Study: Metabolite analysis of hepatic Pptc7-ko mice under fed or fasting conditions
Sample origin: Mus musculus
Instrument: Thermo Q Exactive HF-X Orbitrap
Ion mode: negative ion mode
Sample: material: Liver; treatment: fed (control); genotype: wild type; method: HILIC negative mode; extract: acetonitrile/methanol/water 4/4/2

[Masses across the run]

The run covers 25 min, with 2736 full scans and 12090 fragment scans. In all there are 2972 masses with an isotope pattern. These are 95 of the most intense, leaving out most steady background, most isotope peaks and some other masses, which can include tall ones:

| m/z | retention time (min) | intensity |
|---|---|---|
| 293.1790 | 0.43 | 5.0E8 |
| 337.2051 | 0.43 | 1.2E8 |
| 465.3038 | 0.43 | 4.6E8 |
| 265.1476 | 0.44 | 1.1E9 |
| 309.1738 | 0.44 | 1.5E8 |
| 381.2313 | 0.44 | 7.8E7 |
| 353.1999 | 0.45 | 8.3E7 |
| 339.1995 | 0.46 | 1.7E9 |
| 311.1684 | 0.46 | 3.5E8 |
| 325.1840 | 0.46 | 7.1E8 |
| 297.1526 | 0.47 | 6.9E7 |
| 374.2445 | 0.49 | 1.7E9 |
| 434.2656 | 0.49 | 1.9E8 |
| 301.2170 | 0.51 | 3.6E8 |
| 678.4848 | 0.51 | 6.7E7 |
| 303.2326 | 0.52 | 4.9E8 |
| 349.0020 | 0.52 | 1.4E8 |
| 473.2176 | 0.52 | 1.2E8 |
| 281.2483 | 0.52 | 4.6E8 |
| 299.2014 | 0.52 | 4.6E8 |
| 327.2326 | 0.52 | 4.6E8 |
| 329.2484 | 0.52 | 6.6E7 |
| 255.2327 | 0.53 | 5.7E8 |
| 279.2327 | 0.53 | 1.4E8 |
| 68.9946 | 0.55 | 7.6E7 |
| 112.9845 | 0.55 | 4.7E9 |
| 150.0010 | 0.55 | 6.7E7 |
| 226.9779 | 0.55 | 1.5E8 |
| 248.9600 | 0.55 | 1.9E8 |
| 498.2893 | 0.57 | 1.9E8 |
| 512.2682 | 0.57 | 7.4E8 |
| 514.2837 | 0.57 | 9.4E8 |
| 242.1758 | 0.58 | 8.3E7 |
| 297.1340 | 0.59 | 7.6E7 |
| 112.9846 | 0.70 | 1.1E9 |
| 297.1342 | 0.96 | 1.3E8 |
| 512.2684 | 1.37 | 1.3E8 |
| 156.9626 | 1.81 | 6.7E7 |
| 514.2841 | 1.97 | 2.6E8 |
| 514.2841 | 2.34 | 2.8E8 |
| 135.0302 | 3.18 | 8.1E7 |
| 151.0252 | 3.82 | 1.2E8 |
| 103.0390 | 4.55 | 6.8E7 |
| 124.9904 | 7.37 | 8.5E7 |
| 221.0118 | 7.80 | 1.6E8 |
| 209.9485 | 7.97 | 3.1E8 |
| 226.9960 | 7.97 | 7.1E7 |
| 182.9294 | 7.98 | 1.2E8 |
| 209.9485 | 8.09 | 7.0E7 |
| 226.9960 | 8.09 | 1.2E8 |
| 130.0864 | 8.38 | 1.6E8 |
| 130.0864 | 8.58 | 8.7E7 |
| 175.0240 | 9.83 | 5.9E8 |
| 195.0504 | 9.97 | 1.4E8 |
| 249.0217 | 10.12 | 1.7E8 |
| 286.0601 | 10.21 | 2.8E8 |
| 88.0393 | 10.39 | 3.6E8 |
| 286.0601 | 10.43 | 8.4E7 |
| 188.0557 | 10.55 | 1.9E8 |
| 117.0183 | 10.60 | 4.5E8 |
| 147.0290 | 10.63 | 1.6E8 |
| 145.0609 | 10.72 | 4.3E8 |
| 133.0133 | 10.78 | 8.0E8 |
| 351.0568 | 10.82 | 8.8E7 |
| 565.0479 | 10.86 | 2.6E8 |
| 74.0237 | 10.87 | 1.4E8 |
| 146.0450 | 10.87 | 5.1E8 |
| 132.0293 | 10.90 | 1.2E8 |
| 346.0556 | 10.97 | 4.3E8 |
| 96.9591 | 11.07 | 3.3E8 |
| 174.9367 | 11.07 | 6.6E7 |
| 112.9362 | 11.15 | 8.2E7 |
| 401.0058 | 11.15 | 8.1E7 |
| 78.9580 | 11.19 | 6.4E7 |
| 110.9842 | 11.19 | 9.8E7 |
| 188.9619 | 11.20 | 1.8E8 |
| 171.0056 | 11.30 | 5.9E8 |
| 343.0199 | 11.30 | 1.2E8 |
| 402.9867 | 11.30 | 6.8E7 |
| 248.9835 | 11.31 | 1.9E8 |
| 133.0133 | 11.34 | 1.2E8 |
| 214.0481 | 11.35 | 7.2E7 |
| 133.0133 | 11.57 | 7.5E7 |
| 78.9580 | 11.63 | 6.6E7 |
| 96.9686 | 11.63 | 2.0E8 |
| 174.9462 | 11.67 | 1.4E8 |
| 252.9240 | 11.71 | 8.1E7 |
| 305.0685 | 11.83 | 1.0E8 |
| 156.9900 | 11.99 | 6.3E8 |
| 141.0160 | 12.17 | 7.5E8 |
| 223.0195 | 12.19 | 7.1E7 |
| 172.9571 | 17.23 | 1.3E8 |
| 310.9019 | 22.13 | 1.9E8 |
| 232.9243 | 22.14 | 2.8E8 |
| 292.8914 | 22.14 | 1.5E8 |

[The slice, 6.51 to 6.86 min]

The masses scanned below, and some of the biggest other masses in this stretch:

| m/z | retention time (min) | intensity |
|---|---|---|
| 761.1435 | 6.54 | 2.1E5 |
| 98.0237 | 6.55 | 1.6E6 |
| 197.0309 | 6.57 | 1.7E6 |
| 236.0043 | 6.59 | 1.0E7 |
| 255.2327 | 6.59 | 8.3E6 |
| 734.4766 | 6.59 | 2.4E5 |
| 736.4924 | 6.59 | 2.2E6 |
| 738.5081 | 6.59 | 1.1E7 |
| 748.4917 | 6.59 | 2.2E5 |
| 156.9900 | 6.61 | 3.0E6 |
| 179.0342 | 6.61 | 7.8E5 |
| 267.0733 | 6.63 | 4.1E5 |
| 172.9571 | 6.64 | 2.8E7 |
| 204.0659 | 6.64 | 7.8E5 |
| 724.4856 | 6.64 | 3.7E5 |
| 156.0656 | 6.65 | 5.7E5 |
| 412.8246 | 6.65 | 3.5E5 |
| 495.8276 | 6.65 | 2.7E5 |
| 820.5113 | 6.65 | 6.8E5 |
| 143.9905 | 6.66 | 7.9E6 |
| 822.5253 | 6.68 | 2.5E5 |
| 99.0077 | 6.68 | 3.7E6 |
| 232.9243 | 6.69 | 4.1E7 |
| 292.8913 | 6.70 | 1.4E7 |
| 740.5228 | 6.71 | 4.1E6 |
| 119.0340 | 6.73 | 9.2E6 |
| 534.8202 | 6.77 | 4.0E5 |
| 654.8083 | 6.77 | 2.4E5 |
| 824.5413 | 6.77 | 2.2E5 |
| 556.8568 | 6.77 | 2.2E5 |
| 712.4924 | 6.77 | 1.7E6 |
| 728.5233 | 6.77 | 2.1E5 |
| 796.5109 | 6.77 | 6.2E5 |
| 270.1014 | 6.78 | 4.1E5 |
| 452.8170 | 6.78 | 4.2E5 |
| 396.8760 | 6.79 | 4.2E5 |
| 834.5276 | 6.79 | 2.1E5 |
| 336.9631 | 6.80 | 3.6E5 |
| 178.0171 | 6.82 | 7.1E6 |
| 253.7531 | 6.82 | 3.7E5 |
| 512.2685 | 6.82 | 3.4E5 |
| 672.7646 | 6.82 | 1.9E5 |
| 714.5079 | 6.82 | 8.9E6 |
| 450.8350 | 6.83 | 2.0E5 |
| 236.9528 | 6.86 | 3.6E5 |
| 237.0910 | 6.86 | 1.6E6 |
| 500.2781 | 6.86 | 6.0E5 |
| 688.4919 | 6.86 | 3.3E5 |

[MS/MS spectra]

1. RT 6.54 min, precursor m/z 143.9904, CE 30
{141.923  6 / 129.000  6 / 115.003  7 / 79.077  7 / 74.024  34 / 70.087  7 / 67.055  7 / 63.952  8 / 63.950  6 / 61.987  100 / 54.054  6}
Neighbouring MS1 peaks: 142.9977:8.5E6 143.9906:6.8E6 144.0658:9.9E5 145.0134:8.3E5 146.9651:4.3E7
No confident match or formula.

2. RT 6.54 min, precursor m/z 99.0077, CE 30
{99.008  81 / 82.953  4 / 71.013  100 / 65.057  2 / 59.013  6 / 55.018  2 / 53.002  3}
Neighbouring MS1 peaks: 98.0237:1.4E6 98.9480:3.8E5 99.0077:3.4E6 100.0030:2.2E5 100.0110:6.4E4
Likely formula C4H4O3 ([M-H]-, ion C4H3O3-).
Candidates for C4H4O3 [M-H]-, with the chance of each:
- 2-(hydroxymethylidene)propanedial, O=CC(C=O)=CO, p=0.17
- something else, p=0.83
Assigned peaks:
- m/z 99.008 precursor
- m/z 71.013 C3H3O2-

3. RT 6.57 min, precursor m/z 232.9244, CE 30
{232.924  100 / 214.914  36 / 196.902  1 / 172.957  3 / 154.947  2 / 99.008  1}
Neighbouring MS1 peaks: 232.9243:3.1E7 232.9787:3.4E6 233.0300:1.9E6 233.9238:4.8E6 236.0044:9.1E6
Reads as inorganic or metal-containing ion.

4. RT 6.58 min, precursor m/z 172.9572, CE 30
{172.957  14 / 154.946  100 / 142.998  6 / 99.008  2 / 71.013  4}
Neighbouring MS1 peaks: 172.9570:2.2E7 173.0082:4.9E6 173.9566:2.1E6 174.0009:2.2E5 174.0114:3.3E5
Reads as inorganic or metal-containing ion.

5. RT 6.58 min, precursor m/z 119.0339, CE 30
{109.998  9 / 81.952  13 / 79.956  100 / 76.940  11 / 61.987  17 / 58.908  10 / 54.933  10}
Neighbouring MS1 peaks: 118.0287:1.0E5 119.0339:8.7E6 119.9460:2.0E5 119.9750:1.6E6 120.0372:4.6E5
Best ion formula, uncertain: C4H7O4-. Some main peaks are unassigned, so the spectrum may be mixed.

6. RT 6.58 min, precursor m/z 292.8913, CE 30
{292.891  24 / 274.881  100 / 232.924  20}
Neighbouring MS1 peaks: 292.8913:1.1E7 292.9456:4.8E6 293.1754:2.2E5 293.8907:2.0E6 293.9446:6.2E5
Reads as inorganic or metal-containing ion. This scan alone may not settle the call.

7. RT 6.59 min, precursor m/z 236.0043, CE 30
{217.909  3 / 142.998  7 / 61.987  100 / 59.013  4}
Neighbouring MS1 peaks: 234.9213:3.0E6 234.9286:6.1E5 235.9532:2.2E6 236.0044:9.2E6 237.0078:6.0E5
Tentative formulas, best first: C6H6NO9-, score 0.74; C7H10NO4S2-, score 0.25. Under C6H6NO9-: fragment formulas: 142.998 C5H3O5-, 59.013 C2H3O2-.

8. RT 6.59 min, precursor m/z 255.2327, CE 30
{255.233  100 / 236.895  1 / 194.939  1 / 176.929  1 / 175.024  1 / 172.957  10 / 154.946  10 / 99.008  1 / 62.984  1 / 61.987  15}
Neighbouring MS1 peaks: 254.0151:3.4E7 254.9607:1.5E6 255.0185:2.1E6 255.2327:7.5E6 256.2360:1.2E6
Composition C16H31O2-; not identified further. This scan alone may not settle the call.

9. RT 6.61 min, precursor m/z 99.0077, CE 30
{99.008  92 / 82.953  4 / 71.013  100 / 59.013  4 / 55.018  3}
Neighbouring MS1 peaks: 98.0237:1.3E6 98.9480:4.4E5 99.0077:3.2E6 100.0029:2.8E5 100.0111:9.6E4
Losses from the precursor: CO to 71.013.

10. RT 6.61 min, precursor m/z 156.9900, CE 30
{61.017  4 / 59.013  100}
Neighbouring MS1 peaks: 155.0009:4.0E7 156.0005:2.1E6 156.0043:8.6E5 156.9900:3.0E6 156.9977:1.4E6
Losses from the precursor: H3PO4 to 59.013.

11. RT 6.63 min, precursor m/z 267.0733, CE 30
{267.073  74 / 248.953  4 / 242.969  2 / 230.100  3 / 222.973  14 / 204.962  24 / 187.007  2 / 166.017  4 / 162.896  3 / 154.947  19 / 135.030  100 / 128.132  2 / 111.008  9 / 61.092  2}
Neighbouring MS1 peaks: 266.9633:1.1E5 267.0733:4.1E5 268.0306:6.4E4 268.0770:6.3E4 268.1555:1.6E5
[M-H]- of C10H12N4O5, probably Inosine, O=c1nc[nH]c2c1ncn2C1OC(CO)C(O)C1O.
Candidates for C10H12N4O5 [M-H]-, with the chance of each:
- Inosine, O=c1nc[nH]c2c1ncn2C1OC(CO)C(O)C1O, p=0.84
- Allopurinol riboside, OCC1OC(n2ncc3c(O)ncnc32)C(O)C1O, p=0.06
- something else, p=0.10
Assigned peaks:
- m/z 267.073 precursor
- m/z 135.030 C5H3N4O-
- m/z 111.008 C5H3O3-

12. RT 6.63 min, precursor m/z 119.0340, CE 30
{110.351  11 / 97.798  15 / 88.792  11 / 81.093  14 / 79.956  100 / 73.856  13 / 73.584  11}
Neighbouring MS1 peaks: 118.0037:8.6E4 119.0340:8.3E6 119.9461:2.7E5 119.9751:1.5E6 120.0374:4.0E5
Best ion formula, uncertain: C4H7O4-. This scan alone may not settle the call. Some main peaks are unassigned, so the spectrum may be mixed.

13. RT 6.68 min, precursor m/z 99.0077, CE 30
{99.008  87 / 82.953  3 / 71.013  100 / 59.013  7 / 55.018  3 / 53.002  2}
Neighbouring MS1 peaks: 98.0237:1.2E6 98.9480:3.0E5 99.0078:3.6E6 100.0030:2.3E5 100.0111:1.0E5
Losses from the precursor: CO to 71.013.

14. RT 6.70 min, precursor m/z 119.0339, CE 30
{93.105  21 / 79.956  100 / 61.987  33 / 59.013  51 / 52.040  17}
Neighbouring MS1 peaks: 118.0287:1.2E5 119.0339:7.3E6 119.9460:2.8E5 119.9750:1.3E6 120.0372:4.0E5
The ion at 59.013 would be the monomer if this is a proton-bound dimer. Losses from the precursor: C2H4O2 to 59.013.

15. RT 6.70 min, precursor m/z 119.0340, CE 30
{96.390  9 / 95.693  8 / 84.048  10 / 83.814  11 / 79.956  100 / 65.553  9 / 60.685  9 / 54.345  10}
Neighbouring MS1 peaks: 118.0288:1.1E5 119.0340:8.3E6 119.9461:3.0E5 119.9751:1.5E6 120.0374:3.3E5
Best ion formula, uncertain: C4H7O4-. This scan alone may not settle the call. Some main peaks are unassigned, so the spectrum may be mixed.

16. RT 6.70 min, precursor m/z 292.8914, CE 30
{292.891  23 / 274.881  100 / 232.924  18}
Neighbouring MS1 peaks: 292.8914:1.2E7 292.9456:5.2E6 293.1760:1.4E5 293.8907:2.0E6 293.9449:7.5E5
Reads as inorganic or metal-containing ion. This scan alone may not settle the call.

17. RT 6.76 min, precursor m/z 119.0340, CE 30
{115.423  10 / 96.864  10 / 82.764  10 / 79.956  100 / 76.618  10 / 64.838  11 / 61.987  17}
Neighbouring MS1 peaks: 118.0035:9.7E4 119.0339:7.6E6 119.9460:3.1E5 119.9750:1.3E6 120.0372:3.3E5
Best ion formula, uncertain: C4H7O4-. This scan alone may not settle the call. Some main peaks are unassigned, so the spectrum may be mixed.

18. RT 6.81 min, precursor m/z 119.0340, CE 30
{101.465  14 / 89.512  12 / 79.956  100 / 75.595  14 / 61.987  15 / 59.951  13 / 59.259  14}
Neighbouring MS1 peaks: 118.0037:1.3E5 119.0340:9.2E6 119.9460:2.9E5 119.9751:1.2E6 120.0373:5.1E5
Best ion formula, uncertain: C4H7O4-. This scan alone may not settle the call. Some main peaks are unassigned, so the spectrum may be mixed.

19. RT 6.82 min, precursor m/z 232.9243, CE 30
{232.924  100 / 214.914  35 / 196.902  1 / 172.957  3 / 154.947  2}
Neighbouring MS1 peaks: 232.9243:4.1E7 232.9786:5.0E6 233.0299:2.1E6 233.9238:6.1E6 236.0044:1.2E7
Reads as inorganic or metal-containing ion.

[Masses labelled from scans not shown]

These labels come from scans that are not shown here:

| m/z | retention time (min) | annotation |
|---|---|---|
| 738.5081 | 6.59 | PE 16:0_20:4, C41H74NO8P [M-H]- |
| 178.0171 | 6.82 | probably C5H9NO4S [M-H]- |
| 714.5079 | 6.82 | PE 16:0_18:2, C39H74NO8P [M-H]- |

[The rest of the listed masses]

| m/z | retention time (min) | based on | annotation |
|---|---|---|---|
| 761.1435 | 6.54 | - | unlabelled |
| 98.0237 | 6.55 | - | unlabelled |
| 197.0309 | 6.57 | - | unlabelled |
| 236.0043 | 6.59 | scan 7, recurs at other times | unlabelled (perhaps background, or a peak's tail) |
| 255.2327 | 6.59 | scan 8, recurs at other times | probably C16H31O2- (perhaps background, or a peak's tail) |
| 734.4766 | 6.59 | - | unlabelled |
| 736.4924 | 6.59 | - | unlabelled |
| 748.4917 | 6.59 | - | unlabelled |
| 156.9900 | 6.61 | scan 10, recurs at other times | unlabelled (perhaps background, or a peak's tail) |
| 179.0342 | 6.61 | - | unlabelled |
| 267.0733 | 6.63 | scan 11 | likely Inosine, C10H12N4O5 [M-H]- |
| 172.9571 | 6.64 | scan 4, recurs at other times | probably an inorganic or metal-containing ion (perhaps background, or a peak's tail) |
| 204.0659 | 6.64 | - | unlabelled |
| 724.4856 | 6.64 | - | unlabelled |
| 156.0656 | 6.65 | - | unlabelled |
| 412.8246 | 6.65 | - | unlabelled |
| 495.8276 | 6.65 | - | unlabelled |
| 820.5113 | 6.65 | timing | probably [M-H+CH3COONa]- of the molecule that gives 738.5081 (PE 16:0_20:4) |
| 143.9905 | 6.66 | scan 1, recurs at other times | unlabelled (perhaps background, or a peak's tail) |
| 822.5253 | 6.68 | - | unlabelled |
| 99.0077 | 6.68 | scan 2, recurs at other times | probably C4H4O3 [M-H]- (perhaps background, or a peak's tail) |
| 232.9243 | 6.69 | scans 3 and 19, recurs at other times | probably an inorganic or metal-containing ion (perhaps background, or a peak's tail) |
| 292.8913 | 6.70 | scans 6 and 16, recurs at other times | probably an inorganic or metal-containing ion (perhaps background, or a peak's tail) |
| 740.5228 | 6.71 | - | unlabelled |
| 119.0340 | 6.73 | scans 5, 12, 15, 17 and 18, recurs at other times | tentatively C4H7O4- (the spectrum may be mixed) (perhaps background, or a peak's tail) |
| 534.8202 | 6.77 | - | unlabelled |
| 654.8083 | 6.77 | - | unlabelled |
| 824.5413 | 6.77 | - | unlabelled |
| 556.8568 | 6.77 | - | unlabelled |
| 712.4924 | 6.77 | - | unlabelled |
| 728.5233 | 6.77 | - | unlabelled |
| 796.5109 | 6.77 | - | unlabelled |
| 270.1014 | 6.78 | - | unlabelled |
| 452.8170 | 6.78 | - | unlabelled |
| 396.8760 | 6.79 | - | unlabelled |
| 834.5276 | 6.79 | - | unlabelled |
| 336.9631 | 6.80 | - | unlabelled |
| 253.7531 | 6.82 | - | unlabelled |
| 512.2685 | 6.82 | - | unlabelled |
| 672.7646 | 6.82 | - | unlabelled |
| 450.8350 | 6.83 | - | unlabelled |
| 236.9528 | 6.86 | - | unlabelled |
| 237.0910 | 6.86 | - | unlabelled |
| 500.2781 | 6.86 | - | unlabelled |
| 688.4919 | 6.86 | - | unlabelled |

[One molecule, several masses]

- At 6.59 min, 2 masses probably come from one molecule, PE 16:0_20:4 (C41H74NO8P): 738.5081 [M-H]- and 820.5113 [M-H+CH3COONa]-.